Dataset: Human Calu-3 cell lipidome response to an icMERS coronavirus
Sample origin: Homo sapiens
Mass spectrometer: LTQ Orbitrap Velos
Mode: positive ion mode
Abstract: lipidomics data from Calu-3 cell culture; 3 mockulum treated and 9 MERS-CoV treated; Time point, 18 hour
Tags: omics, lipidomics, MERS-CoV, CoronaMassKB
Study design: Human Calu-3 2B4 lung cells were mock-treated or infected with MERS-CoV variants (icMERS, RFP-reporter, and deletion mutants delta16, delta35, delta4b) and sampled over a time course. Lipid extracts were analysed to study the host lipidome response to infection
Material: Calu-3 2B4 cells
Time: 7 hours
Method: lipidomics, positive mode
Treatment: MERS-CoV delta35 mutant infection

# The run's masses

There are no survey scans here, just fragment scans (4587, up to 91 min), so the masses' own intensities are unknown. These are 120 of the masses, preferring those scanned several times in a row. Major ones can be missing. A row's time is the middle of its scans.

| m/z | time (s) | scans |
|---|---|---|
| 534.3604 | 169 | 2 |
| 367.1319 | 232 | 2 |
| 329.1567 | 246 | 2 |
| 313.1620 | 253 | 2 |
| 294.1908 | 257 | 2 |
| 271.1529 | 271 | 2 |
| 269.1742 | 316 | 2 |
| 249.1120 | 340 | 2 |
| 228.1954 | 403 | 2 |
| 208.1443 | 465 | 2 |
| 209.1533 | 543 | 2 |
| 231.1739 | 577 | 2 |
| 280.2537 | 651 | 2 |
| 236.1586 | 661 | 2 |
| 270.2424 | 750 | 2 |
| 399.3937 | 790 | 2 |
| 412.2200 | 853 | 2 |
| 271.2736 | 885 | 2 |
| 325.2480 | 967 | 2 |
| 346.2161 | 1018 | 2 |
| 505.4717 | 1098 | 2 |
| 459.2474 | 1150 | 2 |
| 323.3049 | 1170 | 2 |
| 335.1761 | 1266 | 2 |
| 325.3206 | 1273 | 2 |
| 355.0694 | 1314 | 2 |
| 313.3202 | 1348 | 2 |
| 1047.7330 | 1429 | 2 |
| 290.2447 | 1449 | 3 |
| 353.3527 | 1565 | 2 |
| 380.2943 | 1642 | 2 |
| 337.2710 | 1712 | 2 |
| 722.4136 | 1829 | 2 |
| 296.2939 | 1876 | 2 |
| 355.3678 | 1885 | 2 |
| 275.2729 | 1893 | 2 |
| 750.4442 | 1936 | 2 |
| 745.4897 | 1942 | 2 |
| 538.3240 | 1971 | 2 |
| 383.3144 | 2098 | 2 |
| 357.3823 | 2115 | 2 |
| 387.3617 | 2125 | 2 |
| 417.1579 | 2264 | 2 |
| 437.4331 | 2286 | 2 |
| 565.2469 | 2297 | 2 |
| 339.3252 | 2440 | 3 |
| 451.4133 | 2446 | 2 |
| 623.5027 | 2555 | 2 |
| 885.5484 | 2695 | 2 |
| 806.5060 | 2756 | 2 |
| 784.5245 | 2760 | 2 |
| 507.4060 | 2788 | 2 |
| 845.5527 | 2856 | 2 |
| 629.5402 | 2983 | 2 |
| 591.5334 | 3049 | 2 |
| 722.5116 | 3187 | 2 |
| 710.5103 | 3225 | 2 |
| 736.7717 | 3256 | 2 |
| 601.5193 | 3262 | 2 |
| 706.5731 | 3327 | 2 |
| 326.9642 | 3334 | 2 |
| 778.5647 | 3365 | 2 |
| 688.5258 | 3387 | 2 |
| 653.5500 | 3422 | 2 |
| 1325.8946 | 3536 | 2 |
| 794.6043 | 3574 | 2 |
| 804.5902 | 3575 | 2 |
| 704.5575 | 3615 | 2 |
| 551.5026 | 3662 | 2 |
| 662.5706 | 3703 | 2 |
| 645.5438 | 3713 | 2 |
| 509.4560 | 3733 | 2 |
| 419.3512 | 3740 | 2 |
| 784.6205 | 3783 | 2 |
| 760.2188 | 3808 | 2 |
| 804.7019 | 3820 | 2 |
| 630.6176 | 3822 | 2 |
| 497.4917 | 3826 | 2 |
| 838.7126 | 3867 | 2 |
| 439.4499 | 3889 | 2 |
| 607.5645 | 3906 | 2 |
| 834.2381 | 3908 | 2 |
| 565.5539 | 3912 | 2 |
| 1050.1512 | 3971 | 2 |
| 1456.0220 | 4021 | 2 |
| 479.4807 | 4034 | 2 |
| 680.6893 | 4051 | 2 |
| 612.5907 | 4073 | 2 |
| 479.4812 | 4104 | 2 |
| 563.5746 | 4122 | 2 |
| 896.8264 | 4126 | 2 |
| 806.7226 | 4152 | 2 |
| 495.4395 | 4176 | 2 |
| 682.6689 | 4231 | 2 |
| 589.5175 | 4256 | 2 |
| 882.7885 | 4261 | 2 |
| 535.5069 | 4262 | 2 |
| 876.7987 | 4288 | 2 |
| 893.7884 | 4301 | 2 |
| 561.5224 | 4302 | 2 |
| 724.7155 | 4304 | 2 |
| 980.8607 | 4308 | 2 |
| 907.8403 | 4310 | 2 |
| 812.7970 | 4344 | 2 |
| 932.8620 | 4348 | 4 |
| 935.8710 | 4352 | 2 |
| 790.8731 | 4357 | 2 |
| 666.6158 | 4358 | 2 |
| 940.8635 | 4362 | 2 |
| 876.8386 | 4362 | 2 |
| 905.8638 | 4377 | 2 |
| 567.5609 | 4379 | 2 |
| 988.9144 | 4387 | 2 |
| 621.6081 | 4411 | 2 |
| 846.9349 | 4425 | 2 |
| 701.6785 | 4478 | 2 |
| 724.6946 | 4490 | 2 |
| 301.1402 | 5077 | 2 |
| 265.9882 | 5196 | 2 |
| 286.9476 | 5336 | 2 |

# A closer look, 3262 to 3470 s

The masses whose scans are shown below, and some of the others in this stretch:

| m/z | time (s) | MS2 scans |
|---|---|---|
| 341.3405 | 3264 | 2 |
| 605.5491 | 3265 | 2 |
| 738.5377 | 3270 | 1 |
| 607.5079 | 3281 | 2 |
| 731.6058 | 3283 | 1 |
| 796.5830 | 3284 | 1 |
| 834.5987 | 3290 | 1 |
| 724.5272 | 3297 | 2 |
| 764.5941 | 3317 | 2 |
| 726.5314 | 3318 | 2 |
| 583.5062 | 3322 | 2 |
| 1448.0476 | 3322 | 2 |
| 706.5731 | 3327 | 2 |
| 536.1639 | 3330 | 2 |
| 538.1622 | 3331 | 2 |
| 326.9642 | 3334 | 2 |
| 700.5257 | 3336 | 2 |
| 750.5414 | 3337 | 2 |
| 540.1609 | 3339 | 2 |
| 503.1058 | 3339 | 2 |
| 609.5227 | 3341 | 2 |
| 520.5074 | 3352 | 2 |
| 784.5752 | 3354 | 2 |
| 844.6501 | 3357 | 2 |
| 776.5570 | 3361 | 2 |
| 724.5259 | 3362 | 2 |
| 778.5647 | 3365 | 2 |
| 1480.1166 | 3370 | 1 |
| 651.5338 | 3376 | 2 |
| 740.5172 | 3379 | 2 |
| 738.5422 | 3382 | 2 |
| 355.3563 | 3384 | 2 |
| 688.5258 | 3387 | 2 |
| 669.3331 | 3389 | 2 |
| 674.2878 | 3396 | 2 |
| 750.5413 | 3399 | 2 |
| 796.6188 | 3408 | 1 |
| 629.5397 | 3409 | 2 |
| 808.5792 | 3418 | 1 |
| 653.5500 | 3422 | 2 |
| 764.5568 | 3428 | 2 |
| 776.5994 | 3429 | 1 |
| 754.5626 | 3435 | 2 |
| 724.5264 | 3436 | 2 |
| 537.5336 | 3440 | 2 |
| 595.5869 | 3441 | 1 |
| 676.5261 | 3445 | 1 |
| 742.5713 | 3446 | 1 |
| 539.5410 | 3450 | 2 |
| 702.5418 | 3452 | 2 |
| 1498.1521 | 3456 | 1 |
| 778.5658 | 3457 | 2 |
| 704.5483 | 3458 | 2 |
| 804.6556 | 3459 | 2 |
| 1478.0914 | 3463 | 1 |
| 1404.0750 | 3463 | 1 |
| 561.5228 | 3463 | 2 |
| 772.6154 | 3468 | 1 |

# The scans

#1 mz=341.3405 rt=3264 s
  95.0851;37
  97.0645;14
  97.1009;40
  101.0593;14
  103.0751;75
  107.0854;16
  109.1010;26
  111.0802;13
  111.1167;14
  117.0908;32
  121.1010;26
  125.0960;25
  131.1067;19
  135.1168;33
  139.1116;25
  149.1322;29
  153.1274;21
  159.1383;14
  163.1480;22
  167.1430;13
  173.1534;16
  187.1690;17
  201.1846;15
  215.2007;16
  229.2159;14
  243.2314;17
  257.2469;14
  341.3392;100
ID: Composition C22H45O2+; not identified further. Estimated probability 1.00. Class: Fatty Acyls.
Fragment ions: 95.0851 C7H11+ | 97.0645 C6H9O+ | 97.1009 C7H13+ | 101.0593 C5H9O2+ | 103.0751 C5H11O2+ | 107.0854 C8H11+ | 109.1010 C8H13+ | 111.0802 C7H11O+ | 111.1167 C8H15+ | 117.0908 C6H13O2+ | 121.1010 C9H13+ | 125.0960 C8H13O+ | 131.1067 C7H15O2+ | 135.1168 C10H15+ | 139.1116 C9H15O+ | 149.1322 C11H17+ | 153.1274 C10H17O+ | 159.1383 C9H19O2+ (loss of C13H26) | 163.1480 C12H19+ | 167.1430 C11H19O+ | 173.1534 C10H21O2+ (loss of C12H24) | 187.1690 C11H23O2+ (loss of C11H22) | 201.1846 C12H25O2+ (loss of C10H20) | 215.2007 C13H27O2+ (loss of C9H18) | 229.2159 C14H29O2+ (loss of C8H16) | 243.2314 C15H31O2+ (loss of C7H14) | 257.2469 C16H33O2+ (loss of C6H12) | 341.3392 C22H45O2+ (precursor)

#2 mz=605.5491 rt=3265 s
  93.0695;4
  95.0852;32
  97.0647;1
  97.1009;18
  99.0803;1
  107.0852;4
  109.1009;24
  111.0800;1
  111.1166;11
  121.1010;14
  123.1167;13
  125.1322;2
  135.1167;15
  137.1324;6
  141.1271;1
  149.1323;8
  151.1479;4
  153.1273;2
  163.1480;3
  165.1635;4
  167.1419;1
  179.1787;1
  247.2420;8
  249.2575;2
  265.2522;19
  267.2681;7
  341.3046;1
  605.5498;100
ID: Composition C39H73O4+; not identified further. Estimated probability 1.00. Class: Glycerolipids.
Fragment ions: 93.0695 C7H9+ | 95.0852 C7H11+ | 97.1009 C7H13+ | 107.0852 C8H11+ | 109.1009 C8H13+ | 111.0800 C7H11O+ | 111.1166 C8H15+ | 121.1010 C9H13+ | 123.1167 C9H15+ | 125.1322 C9H17+ | 135.1167 C10H15+ | 137.1324 C10H17+ | 149.1323 C11H17+ | 151.1479 C11H19+ | 153.1273 C10H17O+ | 163.1480 C12H19+ | 165.1635 C12H21+ | 247.2420 C18H31+ | 249.2575 C18H33+ | 265.2522 C18H33O+ | 267.2681 C18H35O+ | 605.5498 C39H73O4+ (precursor)

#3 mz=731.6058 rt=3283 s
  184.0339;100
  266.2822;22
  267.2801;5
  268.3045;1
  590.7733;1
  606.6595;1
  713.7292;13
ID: Composition C41H84N2O6P+; not identified further. This scan alone may not settle the call. Much of the strong signal is not assigned to this ion.

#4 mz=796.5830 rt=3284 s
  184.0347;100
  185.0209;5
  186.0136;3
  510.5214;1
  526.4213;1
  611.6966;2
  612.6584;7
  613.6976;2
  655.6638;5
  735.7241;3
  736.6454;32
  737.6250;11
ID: Best ion formula, uncertain: C45H83NO8P+. This scan alone may not settle the call.

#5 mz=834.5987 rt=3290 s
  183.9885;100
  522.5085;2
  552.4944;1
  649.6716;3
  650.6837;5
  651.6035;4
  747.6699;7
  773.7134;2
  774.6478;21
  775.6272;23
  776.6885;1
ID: Best ion formula, uncertain: C48H85NO8P+. This scan alone may not settle the call.

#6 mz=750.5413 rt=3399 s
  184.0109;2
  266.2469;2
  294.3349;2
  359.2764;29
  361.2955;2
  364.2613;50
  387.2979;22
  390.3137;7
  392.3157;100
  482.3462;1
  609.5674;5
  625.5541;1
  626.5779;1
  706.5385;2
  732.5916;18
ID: Best ion formula, uncertain: C43H77NO7P+. This scan alone may not settle the call. Estimated probability 0.72.
Fragment ions: 364.2613 C18H39NO4P+ | 392.3157 C24H42NO3+

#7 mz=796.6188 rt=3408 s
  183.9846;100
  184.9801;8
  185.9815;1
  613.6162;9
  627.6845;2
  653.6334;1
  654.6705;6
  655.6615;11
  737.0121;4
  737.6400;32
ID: Best ion formula, uncertain: C46H87NO7P+. This scan alone may not settle the call. Much of the strong signal is not assigned to this ion.

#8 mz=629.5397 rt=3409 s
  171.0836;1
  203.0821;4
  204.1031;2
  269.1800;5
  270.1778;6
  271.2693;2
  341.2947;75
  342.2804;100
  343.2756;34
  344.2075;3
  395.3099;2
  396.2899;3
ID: Best ion formula, uncertain: C41H71O4+. What was isolated is the M+2 isotope of that ion.

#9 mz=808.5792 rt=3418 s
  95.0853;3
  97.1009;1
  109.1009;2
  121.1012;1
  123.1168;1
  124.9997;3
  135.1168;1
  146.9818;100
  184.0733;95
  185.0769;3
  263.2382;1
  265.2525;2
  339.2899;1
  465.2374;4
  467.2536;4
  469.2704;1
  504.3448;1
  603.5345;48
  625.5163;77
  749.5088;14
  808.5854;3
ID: Best ion formula, uncertain: C44H84NNaO8P+. Estimated probability 0.70. Class: Glycerophospholipids. This scan alone may not settle the call.
Fragment ions: 146.9818 C2H5NaO4P+ | 603.5345 C39H71O4+ | 749.5088 C41H75NaO8P+ (loss of C3H9N) | 808.5854 C44H84NNaO8P+ (precursor)

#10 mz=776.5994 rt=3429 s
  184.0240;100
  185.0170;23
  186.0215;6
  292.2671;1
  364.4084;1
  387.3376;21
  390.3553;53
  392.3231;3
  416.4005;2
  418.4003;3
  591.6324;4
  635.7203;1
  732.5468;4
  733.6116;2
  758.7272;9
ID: Best ion formula, uncertain: C46H82NO8+.
Fragment ions: 184.0240 C7H6NO5+

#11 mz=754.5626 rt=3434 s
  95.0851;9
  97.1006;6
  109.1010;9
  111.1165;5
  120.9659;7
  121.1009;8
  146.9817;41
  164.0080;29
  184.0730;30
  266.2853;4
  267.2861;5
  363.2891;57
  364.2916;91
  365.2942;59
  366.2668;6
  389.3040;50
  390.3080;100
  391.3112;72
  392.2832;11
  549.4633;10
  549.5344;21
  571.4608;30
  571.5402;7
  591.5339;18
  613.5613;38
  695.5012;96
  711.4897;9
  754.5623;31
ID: Small ions: 121.1009 C9H13+, 109.1010 C8H13+, 97.1006 C7H13+, 95.0851 C7H11+. Formula: undetermined. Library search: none.

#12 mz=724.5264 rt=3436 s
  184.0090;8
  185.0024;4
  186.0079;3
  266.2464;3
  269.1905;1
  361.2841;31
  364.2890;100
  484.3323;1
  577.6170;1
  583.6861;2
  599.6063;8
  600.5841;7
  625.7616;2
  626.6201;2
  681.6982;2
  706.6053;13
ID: Best ion formula, uncertain: C41H75NO7P+. This scan alone may not settle the call. Estimated probability 0.71.

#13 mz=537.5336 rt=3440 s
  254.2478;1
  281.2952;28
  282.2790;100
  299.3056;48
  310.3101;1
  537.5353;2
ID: [M+H]+ of C34H68N2O2; probably N-[2-(hexadecanoylamino)ethyl]hexadecanamide, CCCCCCCCCCCCCCCC(=O)NCCNC(=O)CCCCCCCCCCCCCCC or a near isomer. Estimated probability 0.73. Class: Fatty Acyls.
Fragment ions: 281.2952 C18H37N2+ | 282.2790 C18H36NO+ | 299.3056 C18H39N2O+ | 537.5353 C34H69N2O2+ (precursor)

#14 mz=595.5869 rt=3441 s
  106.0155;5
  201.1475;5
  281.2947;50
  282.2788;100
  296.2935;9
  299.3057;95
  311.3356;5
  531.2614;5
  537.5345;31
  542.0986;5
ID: Candidate ion formulas, none certain: C36H75N4O2+, score 0.26. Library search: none.

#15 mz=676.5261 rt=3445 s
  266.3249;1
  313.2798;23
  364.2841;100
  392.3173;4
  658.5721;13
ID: Likely the lipid PE O-32:1 (C37H74NO7P, [M+H]+). Estimated probability 0.86.
Fragment ions: 364.2841 C22H38NO3+

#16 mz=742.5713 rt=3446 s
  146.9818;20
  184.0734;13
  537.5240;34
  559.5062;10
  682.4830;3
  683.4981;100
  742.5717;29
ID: Best ion formula, uncertain: C40H82NNaO7P+. Estimated probability 0.71. Class: Glycerophospholipids.
Fragment ions: 146.9818 C2H5NaO4P+ | 537.5240 C35H69O3+ | 683.4981 C37H73NaO7P+ (loss of C3H9N) | 742.5717 C40H82NNaO7P+ (precursor)

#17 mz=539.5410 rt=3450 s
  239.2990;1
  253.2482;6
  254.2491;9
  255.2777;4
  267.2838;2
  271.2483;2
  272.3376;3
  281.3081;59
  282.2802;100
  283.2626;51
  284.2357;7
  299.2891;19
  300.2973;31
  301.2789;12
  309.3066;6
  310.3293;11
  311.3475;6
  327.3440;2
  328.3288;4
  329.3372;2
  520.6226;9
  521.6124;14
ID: Best ion formula, uncertain: C34H69N2O2+. What was isolated is the M+2 isotope of that ion.

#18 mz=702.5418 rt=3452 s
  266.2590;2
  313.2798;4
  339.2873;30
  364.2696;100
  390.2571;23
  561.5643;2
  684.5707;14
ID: Best ion formula, uncertain: C39H77NO7P+.

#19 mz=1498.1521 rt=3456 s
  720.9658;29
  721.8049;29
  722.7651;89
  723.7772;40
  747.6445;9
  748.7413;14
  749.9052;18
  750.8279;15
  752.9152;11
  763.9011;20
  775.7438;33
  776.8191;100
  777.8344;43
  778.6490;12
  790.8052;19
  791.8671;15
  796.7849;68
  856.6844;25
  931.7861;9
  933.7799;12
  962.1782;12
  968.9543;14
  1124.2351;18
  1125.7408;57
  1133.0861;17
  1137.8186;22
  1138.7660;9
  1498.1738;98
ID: Best ion formula, uncertain: C82H164NO17P2+. What was isolated is the M+1 isotope of that ion.

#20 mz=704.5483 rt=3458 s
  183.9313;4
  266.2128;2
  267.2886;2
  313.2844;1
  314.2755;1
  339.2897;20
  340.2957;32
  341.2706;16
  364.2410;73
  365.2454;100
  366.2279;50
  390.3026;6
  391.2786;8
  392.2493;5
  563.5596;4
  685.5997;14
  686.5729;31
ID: Best ion formula, uncertain: C39H77NO7P+. What was isolated is the M+2 isotope of that ion. Estimated probability 0.59.

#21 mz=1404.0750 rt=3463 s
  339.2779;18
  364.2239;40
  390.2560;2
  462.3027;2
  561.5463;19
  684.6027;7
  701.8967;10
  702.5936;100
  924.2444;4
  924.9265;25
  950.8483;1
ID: Best ion formula, uncertain: C78H153N2O14P2+. Another ion of the same compound would help confirm this. Much of the strong signal is not assigned to this ion.

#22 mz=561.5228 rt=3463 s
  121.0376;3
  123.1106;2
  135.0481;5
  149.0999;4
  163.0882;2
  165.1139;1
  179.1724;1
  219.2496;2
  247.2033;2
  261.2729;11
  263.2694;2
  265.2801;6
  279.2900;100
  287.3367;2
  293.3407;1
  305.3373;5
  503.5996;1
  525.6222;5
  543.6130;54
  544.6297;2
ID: Best ion formula, uncertain: C37H69O3+. This scan alone may not settle the call. Much of the strong signal is not assigned to this ion.

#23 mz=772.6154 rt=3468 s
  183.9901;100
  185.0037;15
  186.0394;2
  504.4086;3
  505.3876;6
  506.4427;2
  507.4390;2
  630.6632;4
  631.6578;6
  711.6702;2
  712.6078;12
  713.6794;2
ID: Best ion formula, uncertain: C44H87NO7P+. Much of the strong signal is not assigned to this ion.

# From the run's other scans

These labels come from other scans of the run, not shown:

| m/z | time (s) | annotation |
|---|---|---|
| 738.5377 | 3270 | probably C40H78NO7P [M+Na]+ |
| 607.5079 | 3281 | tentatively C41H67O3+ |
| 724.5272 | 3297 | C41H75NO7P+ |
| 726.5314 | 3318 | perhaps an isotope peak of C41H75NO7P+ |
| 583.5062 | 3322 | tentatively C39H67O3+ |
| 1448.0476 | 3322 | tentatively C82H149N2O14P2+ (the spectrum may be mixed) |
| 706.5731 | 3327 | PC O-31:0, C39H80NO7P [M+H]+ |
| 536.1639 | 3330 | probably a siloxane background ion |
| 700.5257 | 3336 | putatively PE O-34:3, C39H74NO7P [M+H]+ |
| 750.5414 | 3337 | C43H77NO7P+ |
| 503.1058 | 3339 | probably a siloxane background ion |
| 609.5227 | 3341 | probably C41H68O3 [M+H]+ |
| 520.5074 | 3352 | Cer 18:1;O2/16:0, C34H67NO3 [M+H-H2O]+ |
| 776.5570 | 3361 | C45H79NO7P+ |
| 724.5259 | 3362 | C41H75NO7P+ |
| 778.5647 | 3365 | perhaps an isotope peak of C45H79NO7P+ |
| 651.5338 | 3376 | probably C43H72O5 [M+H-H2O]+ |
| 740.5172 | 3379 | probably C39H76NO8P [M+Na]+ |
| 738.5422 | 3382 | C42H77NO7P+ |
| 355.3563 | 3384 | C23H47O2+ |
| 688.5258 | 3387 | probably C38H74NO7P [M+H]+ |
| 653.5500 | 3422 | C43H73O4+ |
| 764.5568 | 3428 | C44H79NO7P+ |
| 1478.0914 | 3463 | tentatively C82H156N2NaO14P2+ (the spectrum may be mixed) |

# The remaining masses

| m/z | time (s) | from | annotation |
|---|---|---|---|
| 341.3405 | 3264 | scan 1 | C22H45O2+ |
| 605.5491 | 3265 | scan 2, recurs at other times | C39H73O4+ (perhaps background, or a peak's tail) |
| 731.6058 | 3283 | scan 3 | probably C41H84N2O6P+ (the spectrum may be mixed) |
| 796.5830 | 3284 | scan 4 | tentatively C45H83NO8P+ |
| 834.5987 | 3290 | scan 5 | tentatively C48H85NO8P+ |
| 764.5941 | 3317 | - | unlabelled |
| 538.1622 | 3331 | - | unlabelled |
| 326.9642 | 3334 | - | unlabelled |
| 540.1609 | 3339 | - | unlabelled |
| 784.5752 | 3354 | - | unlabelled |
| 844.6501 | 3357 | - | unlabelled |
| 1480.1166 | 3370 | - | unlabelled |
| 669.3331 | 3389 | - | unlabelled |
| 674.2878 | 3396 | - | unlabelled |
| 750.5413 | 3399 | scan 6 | tentatively C43H77NO7P+ |
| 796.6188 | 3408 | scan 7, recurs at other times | tentatively C46H87NO7P+ (the spectrum may be mixed) (perhaps background, or a peak's tail) |
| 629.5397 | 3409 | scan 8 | perhaps an isotope peak of C41H71O4+ |
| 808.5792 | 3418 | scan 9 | tentatively C44H84NNaO8P+ |
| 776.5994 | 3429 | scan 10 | tentatively C46H82NO8+ |
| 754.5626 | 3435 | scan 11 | unlabelled |
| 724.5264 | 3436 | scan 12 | tentatively C41H75NO7P+ |
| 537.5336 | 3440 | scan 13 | likely N-[2-(hexadecanoylamino)ethyl]hexadecanamide or an isomer, C34H68N2O2 [M+H]+, usually a lab contaminant |
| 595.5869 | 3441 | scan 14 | unlabelled |
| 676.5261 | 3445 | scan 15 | likely PE O-32:1, C37H74NO7P [M+H]+ |
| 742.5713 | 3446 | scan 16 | tentatively C40H82NNaO7P+ |
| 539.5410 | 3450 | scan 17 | perhaps an isotope peak of C34H69N2O2+ |
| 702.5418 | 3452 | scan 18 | tentatively C39H77NO7P+ |
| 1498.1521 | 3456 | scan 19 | perhaps an isotope peak of C82H164NO17P2+ |
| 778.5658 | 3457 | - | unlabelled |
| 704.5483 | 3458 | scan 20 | perhaps an isotope peak of C39H77NO7P+ |
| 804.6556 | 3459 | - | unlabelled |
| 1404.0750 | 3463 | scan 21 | tentatively C78H153N2O14P2+ (the spectrum may be mixed) |
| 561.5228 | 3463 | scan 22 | tentatively C37H69O3+ (the spectrum may be mixed) |
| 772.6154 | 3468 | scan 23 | tentatively C44H87NO7P+ (the spectrum may be mixed) |